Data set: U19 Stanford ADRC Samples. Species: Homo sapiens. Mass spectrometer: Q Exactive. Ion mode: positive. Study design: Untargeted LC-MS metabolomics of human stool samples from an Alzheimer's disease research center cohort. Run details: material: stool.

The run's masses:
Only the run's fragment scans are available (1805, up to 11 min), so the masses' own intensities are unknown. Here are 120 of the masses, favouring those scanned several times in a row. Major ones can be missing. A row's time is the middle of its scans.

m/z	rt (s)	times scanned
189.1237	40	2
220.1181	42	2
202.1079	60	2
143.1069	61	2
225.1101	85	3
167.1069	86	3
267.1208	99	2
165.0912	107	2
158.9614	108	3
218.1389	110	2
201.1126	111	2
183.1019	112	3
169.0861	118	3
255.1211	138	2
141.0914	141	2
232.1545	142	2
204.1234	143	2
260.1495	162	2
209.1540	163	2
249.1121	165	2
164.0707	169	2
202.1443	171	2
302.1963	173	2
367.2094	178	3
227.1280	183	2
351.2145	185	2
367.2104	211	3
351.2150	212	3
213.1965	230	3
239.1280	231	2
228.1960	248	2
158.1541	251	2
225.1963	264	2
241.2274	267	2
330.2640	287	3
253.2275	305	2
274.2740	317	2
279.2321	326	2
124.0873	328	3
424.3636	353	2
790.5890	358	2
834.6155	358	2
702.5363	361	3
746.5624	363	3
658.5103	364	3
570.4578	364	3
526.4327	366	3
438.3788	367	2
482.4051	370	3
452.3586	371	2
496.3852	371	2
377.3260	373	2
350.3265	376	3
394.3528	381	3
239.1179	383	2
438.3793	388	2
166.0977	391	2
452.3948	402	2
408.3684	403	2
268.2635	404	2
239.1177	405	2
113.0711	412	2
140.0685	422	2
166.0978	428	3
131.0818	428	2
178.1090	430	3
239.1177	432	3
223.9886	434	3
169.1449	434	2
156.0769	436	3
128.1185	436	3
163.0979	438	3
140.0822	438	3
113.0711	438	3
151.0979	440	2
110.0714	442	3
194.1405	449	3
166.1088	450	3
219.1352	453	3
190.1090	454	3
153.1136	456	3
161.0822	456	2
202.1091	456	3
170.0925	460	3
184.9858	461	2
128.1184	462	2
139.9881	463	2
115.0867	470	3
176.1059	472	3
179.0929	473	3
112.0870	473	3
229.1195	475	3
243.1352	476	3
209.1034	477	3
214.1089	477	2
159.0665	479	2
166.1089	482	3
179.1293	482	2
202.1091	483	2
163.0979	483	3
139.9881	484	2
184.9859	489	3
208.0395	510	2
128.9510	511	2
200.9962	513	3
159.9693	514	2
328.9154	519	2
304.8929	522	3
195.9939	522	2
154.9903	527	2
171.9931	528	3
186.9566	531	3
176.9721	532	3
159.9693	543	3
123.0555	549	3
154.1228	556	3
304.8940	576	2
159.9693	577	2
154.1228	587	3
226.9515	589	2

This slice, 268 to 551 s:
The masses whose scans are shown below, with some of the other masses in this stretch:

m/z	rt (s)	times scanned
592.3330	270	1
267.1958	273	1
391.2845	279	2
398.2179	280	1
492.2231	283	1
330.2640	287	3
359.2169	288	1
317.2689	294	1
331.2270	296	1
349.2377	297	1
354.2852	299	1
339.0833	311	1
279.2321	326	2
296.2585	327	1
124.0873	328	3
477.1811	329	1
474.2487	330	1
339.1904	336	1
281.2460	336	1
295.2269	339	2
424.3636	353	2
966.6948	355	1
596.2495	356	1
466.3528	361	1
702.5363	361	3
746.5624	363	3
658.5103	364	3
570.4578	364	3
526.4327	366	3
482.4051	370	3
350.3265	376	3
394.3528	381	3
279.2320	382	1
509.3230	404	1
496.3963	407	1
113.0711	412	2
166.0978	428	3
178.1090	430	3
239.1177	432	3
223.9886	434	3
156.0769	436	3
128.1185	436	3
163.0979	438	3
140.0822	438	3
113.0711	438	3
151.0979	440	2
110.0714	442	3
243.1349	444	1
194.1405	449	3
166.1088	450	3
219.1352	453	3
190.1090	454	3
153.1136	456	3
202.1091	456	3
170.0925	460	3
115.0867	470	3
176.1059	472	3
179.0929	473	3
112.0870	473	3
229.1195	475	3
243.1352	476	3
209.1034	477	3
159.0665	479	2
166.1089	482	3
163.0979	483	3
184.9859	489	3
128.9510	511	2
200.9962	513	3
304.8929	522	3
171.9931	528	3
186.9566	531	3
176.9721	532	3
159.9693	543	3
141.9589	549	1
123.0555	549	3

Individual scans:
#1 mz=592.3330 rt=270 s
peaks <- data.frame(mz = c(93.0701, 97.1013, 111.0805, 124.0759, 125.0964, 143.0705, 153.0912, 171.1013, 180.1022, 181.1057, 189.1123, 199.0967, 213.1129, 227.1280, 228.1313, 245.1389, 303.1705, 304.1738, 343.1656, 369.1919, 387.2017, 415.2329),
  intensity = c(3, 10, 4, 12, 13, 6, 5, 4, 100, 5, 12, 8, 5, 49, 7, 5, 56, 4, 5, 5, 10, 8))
The ion is C28H50NO12+. Estimated probability 0.98.
Assigned peaks: 415.2329 C21H35O8+ | 387.2017 C19H31O8+ | 369.1919 C19H29O7+ | 245.1389 C12H21O5+ | 227.1280 C12H19O4+ | 213.1129 C11H17O4+ | 199.0967 C10H15O4+ | 189.1123 C9H17O4+ | 180.1022 C10H14NO2+ | 171.1013 C9H15O3+ | 153.0912 C9H13O2+ | 143.0705 C7H11O3+ | 125.0964 C8H13O+ | 97.1013 C7H13+

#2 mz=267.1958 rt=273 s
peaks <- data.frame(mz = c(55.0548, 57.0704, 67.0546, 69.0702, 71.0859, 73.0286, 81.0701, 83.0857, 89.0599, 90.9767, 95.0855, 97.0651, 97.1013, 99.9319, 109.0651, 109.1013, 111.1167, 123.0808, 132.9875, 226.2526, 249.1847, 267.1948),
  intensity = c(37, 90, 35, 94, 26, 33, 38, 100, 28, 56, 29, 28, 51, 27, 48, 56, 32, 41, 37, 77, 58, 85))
Tentative composition C16H27O3+. Estimated probability 0.77.
Assigned peaks: 267.1948 C16H27O3+ (precursor) | 249.1847 C16H25O2+ | 123.0808 C8H11O+ | 111.1167 C8H15+ | 109.1013 C8H13+ | 109.0651 C7H9O+ | 97.1013 C7H13+ | 97.0651 C6H9O+ | 95.0855 C7H11+ | 83.0857 C6H11+ | 81.0701 C6H9+ | 73.0286 C3H5O2+ | 71.0859 C5H11+ | 69.0702 C5H9+ | 67.0546 C5H7+ | 57.0704 C4H9+ | 55.0548 C4H7+

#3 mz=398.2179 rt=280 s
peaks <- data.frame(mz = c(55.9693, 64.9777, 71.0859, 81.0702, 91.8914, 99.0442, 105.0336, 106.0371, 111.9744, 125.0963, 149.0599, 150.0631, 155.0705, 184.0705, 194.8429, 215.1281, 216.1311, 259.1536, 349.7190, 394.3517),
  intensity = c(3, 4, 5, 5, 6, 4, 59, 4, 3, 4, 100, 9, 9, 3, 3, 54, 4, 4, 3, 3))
Likely formula C20H28O7 ([M+NH4]+, ion C20H32NO7+). Estimated probability 0.98. Class: Benzene and substituted derivatives.
Structure candidates for C20H28O7 [M+NH4]+, most likely first: O=C(O)CCCCCCCC(=O)OCCOCCOC(=O)c1ccccc1 (in silico): 14% | other: 86%
Assigned peaks: 215.1281 C11H19O4+ | 155.0705 C8H11O3+ | 149.0599 C9H9O2+ | 125.0963 C8H13O+ | 105.0336 C7H5O+ | 99.0442 C5H7O2+ | 81.0702 C6H9+ | 71.0859 C5H11+

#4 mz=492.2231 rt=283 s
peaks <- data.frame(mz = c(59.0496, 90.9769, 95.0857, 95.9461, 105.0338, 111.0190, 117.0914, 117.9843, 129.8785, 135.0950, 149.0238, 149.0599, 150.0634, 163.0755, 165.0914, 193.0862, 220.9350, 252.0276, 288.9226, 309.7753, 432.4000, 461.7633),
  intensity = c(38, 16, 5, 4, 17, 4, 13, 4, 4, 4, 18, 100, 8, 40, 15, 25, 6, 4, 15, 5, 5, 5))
Likely formula C25H30O9 ([M+NH4]+, ion C25H34NO9+). Estimated probability 0.95. Class: Benzene and substituted derivatives.
Assigned peaks: 193.0862 C11H13O3+ | 165.0914 C10H13O2+ | 163.0755 C10H11O2+ | 149.0599 C9H9O2+ | 149.0238 C8H5O3+ | 117.0914 C6H13O2+ | 105.0338 C7H5O+ | 95.0857 C7H11+ | 59.0496 C3H7O+

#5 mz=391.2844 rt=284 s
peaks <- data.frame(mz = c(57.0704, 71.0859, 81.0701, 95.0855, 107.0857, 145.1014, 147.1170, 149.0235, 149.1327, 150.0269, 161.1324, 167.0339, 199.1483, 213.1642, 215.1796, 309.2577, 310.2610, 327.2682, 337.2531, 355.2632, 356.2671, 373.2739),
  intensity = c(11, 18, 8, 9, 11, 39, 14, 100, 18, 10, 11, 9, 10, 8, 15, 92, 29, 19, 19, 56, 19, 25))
The ion is C24H39O4+. Estimated probability 1.00. Class: Steroids and steroid derivatives.
Assigned peaks: 373.2739 C24H37O3+ | 355.2632 C24H35O2+ | 337.2531 C24H33O+ | 327.2682 C23H35O+ | 309.2577 C23H33+ | 215.1796 C16H23+ | 213.1642 C16H21+ | 199.1483 C15H19+ | 167.0339 C8H7O4+ | 161.1324 C12H17+ | 149.1327 C11H17+ | 149.0235 C8H5O3+ | 147.1170 C11H15+ | 145.1014 C11H13+ | 107.0857 C8H11+ | 95.0855 C7H11+ | 81.0701 C6H9+ | 71.0859 C5H11+ | 57.0704 C4H9+

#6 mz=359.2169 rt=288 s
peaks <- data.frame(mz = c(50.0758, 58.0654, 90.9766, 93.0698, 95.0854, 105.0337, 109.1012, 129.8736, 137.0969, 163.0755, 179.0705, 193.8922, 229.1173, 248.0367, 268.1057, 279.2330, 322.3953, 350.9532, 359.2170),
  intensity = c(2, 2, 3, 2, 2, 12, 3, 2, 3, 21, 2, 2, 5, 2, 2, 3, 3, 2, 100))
Fragments with one fitting formula: 109.1012 C8H13+, 95.0854 C7H11+, 93.0698 C7H9+, 58.0654 C3H8N+.

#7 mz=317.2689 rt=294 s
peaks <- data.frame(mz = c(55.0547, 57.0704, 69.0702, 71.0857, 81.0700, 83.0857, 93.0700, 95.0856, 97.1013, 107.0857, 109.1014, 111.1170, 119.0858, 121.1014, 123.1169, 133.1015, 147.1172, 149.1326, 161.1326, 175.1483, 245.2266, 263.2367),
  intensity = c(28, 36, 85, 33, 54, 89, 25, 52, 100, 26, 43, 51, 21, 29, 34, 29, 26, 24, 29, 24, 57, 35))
Likely formula C18H36O4 ([M+H]+, ion C18H37O4+). Estimated probability 0.96. Class: Fatty Acyls.
Assigned peaks: 263.2367 C18H31O+ | 245.2266 C18H29+ | 161.1326 C12H17+ | 149.1326 C11H17+ | 147.1172 C11H15+ | 133.1015 C10H13+ | 123.1169 C9H15+ | 121.1014 C9H13+ | 119.0858 C9H11+ | 111.1170 C8H15+ | 109.1014 C8H13+ | 107.0857 C8H11+ | 97.1013 C7H13+ | 95.0856 C7H11+ | 93.0700 C7H9+ | 83.0857 C6H11+ | 81.0700 C6H9+ | 71.0857 C5H11+ | 69.0702 C5H9+ | 57.0704 C4H9+ | 55.0547 C4H7+

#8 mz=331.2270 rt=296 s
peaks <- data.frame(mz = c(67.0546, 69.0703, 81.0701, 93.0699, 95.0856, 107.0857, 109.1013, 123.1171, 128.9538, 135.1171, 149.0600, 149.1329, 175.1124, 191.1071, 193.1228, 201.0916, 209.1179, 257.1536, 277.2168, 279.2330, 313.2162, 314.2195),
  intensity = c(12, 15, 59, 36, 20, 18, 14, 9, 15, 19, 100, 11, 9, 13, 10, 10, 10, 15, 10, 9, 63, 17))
The ion is C21H31O3+. Estimated probability 1.00.
Assigned peaks: 313.2162 C21H29O2+ | 277.2168 C18H29O2+ | 257.1536 C17H21O2+ | 209.1179 C12H17O3+ | 201.0916 C13H13O2+ | 193.1228 C12H17O2+ | 191.1071 C12H15O2+ | 175.1124 C12H15O+ | 149.1329 C11H17+ | 149.0600 C9H9O2+ | 135.1171 C10H15+ | 123.1171 C9H15+ | 109.1013 C8H13+ | 107.0857 C8H11+ | 95.0856 C7H11+ | 93.0699 C7H9+ | 81.0701 C6H9+ | 69.0703 C5H9+ | 67.0546 C5H7+

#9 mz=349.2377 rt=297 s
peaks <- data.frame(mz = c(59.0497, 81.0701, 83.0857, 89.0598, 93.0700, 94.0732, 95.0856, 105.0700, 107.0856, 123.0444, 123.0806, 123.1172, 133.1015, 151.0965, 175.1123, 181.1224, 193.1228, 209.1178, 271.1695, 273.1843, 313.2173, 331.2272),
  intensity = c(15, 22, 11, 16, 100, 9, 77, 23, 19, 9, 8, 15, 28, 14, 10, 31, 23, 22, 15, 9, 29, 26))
The ion is C21H33O4+. Estimated probability 1.00.
Assigned peaks: 331.2272 C21H31O3+ | 313.2173 C21H29O2+ | 271.1695 C18H23O2+ | 209.1178 C12H17O3+ | 193.1228 C12H17O2+ | 181.1224 C11H17O2+ | 175.1123 C12H15O+ | 151.0965 C6H15O4+ | 133.1015 C10H13+ | 123.1172 C9H15+ | 123.0806 C8H11O+ | 123.0444 C7H7O2+ | 107.0856 C8H11+ | 105.0700 C8H9+ | 95.0856 C7H11+ | 93.0700 C7H9+ | 83.0857 C6H11+ | 81.0701 C6H9+ | 59.0497 C3H7O+

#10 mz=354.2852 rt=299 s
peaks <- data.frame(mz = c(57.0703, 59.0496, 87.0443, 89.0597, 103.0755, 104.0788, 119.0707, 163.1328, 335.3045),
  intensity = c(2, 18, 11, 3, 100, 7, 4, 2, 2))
Likely formula C17H36O6 ([M+NH4]+, ion C17H40NO6+). Estimated probability 0.93. Class: Organooxygen compounds.
Structure candidates for C17H36O6 [M+NH4]+, most likely first: CCCCOCCOCCOCOCCOCCOCCCC: 42% | other: 58%
Assigned peaks: 103.0755 C5H11O2+ | 87.0443 C4H7O2+ | 59.0496 C3H7O+

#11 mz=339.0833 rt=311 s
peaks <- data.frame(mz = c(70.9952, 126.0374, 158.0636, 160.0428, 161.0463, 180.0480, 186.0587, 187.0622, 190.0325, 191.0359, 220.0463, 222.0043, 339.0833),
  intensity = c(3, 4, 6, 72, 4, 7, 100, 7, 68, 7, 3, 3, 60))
Level 3: C15H18N2O3S2 | [M+H]+ | Pyochelin Methyl Ester or isomer | S1CC(C(=O)OC)N(C)C1C1CSC(c2ccccc2O)=N1. Belongs to Organic acids and derivatives > Carboxylic acids and derivatives.
Assigned peaks: 339.0833 C15H19N2O3S2+ (precursor) | 222.0043 C10H8NOS2+ | 190.0325 C10H8NOS+ | 186.0587 C8H12NO2S+ | 180.0480 C9H10NOS+ | 160.0428 C6H10NO2S+ | 158.0636 C7H12NOS+ | 126.0374 C6H8NS+ | 70.9952 C3H3S+

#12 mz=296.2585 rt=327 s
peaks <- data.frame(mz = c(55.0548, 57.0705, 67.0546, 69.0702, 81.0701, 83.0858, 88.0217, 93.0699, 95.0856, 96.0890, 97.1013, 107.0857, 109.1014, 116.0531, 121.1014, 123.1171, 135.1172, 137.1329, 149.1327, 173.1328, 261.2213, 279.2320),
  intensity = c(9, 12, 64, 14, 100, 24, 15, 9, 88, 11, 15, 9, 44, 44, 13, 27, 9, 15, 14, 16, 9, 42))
The ion is C18H34NO2+. Estimated probability 0.99.
Assigned peaks: 279.2320 C18H31O2+ | 261.2213 C18H29O+ | 149.1327 C11H17+ | 137.1329 C10H17+ | 135.1172 C10H15+ | 123.1171 C9H15+ | 121.1014 C9H13+ | 109.1014 C8H13+ | 107.0857 C8H11+ | 97.1013 C7H13+ | 95.0856 C7H11+ | 93.0699 C7H9+ | 83.0858 C6H11+ | 81.0701 C6H9+ | 69.0702 C5H9+ | 67.0546 C5H7+ | 57.0705 C4H9+ | 55.0548 C4H7+

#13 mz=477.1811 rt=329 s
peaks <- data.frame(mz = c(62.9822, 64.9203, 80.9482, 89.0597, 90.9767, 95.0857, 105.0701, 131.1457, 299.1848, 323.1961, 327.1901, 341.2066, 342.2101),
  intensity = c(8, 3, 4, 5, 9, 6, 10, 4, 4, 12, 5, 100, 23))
Fragments with one fitting formula: 105.0701 C8H9+, 95.0857 C7H11+, 89.0597 C4H9O2+.

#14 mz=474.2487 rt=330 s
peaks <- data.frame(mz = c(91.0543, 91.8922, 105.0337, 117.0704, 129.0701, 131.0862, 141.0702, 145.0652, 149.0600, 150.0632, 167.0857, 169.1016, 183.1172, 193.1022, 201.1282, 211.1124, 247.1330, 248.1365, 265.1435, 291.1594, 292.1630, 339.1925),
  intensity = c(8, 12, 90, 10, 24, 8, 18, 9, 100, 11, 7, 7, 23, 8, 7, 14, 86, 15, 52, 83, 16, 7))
Likely formula C26H32O7 ([M+NH4]+, ion C26H36NO7+). Estimated probability 0.90.
Assigned peaks: 291.1594 C17H23O4+ | 265.1435 C15H21O4+ | 247.1330 C15H19O3+ | 211.1124 C15H15O+ | 201.1282 C14H17O+ | 193.1022 C15H13+ | 183.1172 C14H15+ | 169.1016 C13H13+ | 167.0857 C13H11+ | 149.0600 C9H9O2+ | 145.0652 C10H9O+ | 141.0702 C11H9+ | 131.0862 C10H11+ | 129.0701 C10H9+ | 117.0704 C9H9+ | 105.0337 C7H5O+ | 91.0543 C7H7+

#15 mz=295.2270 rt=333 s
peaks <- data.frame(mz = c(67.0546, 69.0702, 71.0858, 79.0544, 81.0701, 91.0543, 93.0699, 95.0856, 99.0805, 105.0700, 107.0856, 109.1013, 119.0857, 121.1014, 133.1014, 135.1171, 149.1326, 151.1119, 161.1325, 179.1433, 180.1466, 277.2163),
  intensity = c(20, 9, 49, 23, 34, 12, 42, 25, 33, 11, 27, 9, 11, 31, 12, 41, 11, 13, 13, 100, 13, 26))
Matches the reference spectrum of FA 18:3;O: C18H30O3, ion [M+H]+. (fatty acid).
Assigned peaks: 277.2163 C18H29O2+ | 179.1433 C12H19O+ | 161.1325 C12H17+ | 151.1119 C10H15O+ | 149.1326 C11H17+ | 135.1171 C10H15+ | 133.1014 C10H13+ | 121.1014 C9H13+ | 119.0857 C9H11+ | 109.1013 C8H13+ | 107.0856 C8H11+ | 105.0700 C8H9+ | 99.0805 C6H11O+ | 95.0856 C7H11+ | 93.0699 C7H9+ | 91.0543 C7H7+ | 81.0701 C6H9+ | 79.0544 C6H7+ | 71.0858 C5H11+ | 69.0702 C5H9+ | 67.0546 C5H7+

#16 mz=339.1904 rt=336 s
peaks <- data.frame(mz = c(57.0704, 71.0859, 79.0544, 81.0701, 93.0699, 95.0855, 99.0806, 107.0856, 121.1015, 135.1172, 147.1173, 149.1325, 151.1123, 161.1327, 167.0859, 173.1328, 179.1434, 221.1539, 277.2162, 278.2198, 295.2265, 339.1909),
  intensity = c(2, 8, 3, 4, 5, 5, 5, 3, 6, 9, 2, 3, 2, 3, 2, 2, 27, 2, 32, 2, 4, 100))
Elutes with scan 15, and the two masses fit one molecule, C18H30O3, as [M+H]+ there and [M+2Na-H]+ here. Going by this scan only: Fragments with one fitting formula: 173.1328 C13H17+, 161.1327 C12H17+, 151.1123 C10H15O+, 149.1325 C11H17+, 147.1173 C11H15+, 135.1172 C10H15+, 121.1015 C9H13+, 107.0856 C8H11+, 99.0806 C6H11O+, 95.0855 C7H11+, 93.0699 C7H9+, 81.0701 C6H9+, 79.0544 C6H7+, 71.0859 C5H11+, 57.0704 C4H9+.

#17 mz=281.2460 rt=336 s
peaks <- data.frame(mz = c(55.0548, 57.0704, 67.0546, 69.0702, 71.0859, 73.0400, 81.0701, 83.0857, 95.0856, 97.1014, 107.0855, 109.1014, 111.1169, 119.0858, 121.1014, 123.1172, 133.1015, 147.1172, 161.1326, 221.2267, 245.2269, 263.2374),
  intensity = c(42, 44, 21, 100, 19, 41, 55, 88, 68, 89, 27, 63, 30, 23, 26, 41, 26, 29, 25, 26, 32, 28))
Fragments with one fitting formula: 123.1172 C9H15+, 121.1014 C9H13+, 111.1169 C8H15+, 109.1014 C8H13+, 107.0855 C8H11+, 97.1014 C7H13+, 95.0856 C7H11+, 83.0857 C6H11+, 81.0701 C6H9+, 73.0400 C2H5N2O+, 71.0859 C5H11+, 69.0702 C5H9+, 67.0546 C5H7+, 57.0704 C4H9+, 55.0548 C4H7+.

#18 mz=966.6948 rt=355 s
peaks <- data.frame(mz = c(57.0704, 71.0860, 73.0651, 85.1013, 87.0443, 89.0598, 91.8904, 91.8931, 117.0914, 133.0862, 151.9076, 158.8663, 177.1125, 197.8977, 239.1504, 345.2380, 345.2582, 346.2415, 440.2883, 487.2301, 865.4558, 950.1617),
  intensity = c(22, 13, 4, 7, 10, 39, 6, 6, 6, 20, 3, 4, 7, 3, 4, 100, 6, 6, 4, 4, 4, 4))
Tentative composition C47H100NO18+. The call may need more than this one scan. Some main peaks are unassigned, so the spectrum may be mixed.

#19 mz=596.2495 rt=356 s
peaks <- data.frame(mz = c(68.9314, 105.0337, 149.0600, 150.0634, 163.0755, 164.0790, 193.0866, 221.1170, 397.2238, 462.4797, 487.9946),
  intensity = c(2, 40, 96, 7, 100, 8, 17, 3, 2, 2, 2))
Likely formula C32H34O10 ([M+NH4]+, ion C32H38NO10+). Estimated probability 0.90.
Assigned peaks: 193.0866 C11H13O3+ | 163.0755 C10H11O2+ | 149.0600 C9H9O2+ | 105.0337 C7H5O+

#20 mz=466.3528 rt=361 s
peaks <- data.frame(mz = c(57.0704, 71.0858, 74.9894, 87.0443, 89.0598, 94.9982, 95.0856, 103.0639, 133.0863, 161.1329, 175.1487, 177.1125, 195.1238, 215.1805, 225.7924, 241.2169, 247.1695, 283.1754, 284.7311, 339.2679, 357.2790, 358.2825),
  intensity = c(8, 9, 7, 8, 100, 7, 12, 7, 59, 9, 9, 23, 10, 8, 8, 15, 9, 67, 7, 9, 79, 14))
Tentative composition C27H48NO5+. Estimated probability 0.68.
Assigned peaks: 357.2790 C24H37O2+ | 339.2679 C24H35O+ | 247.1695 C16H23O2+ | 241.2169 C15H29O2+ | 215.1805 C16H23+ | 195.1238 C8H19O5+ | 175.1487 C13H19+ | 161.1329 C12H17+ | 95.0856 C7H11+ | 87.0443 C4H7O2+ | 71.0858 C5H11+ | 57.0704 C4H9+

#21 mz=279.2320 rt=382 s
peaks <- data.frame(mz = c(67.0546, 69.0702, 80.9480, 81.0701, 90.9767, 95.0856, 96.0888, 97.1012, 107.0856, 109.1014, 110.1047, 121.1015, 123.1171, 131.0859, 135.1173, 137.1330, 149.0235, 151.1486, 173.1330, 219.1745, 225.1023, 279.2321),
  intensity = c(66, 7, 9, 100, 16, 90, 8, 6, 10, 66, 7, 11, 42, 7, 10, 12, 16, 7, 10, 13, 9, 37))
Tentatively the lipid FA 18:2;O (C18H32O3, [M+H-H2O]+). Estimated probability 0.54.
Assigned peaks: 279.2321 C18H31O2+ (precursor) | 219.1745 C15H23O+ | 151.1486 C11H19+ | 137.1330 C10H17+ | 135.1173 C10H15+ | 131.0859 C10H11+ | 123.1171 C9H15+ | 121.1015 C9H13+ | 109.1014 C8H13+ | 107.0856 C8H11+ | 97.1012 C7H13+ | 95.0856 C7H11+ | 81.0701 C6H9+ | 69.0702 C5H9+ | 67.0546 C5H7+

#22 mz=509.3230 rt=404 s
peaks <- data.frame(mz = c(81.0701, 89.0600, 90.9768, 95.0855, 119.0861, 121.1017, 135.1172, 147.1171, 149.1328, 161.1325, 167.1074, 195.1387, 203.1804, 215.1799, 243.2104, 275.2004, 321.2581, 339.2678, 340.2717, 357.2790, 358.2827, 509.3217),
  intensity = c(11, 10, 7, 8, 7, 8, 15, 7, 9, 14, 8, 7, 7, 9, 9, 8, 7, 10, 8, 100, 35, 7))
Fragments with one fitting formula: 167.1074 C10H15O2+, 161.1325 C12H17+, 149.1328 C11H17+, 147.1171 C11H15+, 135.1172 C10H15+, 121.1017 C9H13+, 119.0861 C9H11+, 95.0855 C7H11+, 89.0600 C4H9O2+, 81.0701 C6H9+. Tentative formulas, best first: C27H45N2O7+ 0.24.

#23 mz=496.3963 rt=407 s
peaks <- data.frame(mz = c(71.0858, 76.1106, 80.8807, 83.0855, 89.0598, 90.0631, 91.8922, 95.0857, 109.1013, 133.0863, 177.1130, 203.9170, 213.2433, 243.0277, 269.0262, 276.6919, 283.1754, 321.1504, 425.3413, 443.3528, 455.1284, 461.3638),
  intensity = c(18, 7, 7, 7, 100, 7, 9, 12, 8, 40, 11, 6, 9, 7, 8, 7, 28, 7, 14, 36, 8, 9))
Fragments with one fitting formula: 133.0863 C6H13O3+, 109.1013 C8H13+, 95.0857 C7H11+, 89.0598 C4H9O2+, 83.0855 C6H11+, 71.0858 C5H11+.

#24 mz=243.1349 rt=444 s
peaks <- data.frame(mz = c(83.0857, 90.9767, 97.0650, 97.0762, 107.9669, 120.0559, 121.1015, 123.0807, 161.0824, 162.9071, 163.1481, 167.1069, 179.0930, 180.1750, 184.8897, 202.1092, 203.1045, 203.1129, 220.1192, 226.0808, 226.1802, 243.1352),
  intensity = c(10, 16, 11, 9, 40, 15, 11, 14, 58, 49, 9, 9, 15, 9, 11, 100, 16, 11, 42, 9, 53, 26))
Tentative composition C12H15N6+. Another ion of the same compound would help confirm this. Some main peaks are unassigned, so the spectrum may be mixed.

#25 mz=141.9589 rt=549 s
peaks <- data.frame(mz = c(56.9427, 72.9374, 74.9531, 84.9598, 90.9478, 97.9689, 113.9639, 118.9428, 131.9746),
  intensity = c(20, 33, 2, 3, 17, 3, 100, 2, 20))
Likely inorganic or metal-containing ion. Estimated probability 0.80.

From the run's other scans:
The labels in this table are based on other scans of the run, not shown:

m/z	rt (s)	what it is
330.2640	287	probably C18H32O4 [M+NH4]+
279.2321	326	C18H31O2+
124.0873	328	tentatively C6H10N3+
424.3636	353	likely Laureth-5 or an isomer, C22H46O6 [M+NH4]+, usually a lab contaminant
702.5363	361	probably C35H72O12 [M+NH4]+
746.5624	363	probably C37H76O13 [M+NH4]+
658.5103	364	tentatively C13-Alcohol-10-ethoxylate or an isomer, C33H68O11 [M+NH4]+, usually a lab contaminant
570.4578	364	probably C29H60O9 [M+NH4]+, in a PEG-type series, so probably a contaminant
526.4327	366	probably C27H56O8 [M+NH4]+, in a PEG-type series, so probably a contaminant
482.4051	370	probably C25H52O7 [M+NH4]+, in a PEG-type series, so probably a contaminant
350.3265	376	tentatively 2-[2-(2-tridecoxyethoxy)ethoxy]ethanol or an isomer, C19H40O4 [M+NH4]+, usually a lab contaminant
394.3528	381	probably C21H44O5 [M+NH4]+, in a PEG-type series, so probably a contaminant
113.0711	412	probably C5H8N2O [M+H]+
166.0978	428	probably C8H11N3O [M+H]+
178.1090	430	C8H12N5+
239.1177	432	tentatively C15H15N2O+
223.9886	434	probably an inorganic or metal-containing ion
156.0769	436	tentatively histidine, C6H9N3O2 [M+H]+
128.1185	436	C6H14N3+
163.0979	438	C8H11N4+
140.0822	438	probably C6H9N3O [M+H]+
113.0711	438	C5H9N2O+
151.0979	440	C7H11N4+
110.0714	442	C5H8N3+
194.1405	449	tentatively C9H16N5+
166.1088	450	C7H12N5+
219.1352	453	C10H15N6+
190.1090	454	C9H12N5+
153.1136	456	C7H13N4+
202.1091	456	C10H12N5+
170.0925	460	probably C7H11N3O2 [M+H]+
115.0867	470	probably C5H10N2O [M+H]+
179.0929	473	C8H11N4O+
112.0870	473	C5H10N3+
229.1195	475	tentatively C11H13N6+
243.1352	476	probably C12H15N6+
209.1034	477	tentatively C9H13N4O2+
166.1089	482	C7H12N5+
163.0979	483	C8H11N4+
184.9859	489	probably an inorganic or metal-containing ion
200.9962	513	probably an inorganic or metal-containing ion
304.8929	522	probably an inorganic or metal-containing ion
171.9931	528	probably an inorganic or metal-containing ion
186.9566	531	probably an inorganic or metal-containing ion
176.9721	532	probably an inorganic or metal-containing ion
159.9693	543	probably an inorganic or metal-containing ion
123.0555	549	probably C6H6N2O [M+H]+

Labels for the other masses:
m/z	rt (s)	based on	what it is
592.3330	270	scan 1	C28H50NO12+
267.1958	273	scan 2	tentatively C16H27O3+
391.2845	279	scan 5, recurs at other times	C24H39O4+ (perhaps background, or a peak's tail)
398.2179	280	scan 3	probably C20H28O7 [M+NH4]+
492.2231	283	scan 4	probably C25H30O9 [M+NH4]+
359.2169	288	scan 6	not assigned
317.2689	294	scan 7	probably C18H36O4 [M+H]+
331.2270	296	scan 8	C21H31O3+
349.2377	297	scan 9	C21H33O4+
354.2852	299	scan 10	probably C17H36O6 [M+NH4]+
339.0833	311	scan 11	tentatively Pyochelin Methyl Ester or an isomer, C15H18N2O3S2 [M+H]+
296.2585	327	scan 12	C18H34NO2+
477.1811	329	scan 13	not assigned
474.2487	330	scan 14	probably C26H32O7 [M+NH4]+
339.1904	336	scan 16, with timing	probably [M+2Na-H]+ of the molecule that gives 295.2269 (putatively FA 18:3;O)
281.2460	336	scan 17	not assigned
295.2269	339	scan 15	putatively FA 18:3;O, C18H30O3 [M+H]+
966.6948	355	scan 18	tentatively C47H100NO18+ (the spectrum may be mixed)
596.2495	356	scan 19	probably C32H34O10 [M+NH4]+
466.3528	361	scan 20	tentatively C27H48NO5+
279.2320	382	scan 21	tentatively FA 18:2;O, C18H32O3 [M+H-H2O]+
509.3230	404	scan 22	not assigned
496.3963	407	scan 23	not assigned
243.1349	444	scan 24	tentatively C12H15N6+ (the spectrum may be mixed)
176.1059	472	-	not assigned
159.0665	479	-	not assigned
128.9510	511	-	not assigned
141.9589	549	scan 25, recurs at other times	probably an inorganic or metal-containing ion (perhaps background, or a peak's tail)

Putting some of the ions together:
- At 339 s, 2 masses probably come from one molecule, putatively FA 18:3;O (C18H30O3): 295.2269 [M+H]+ and 339.1904 [M+2Na-H]+.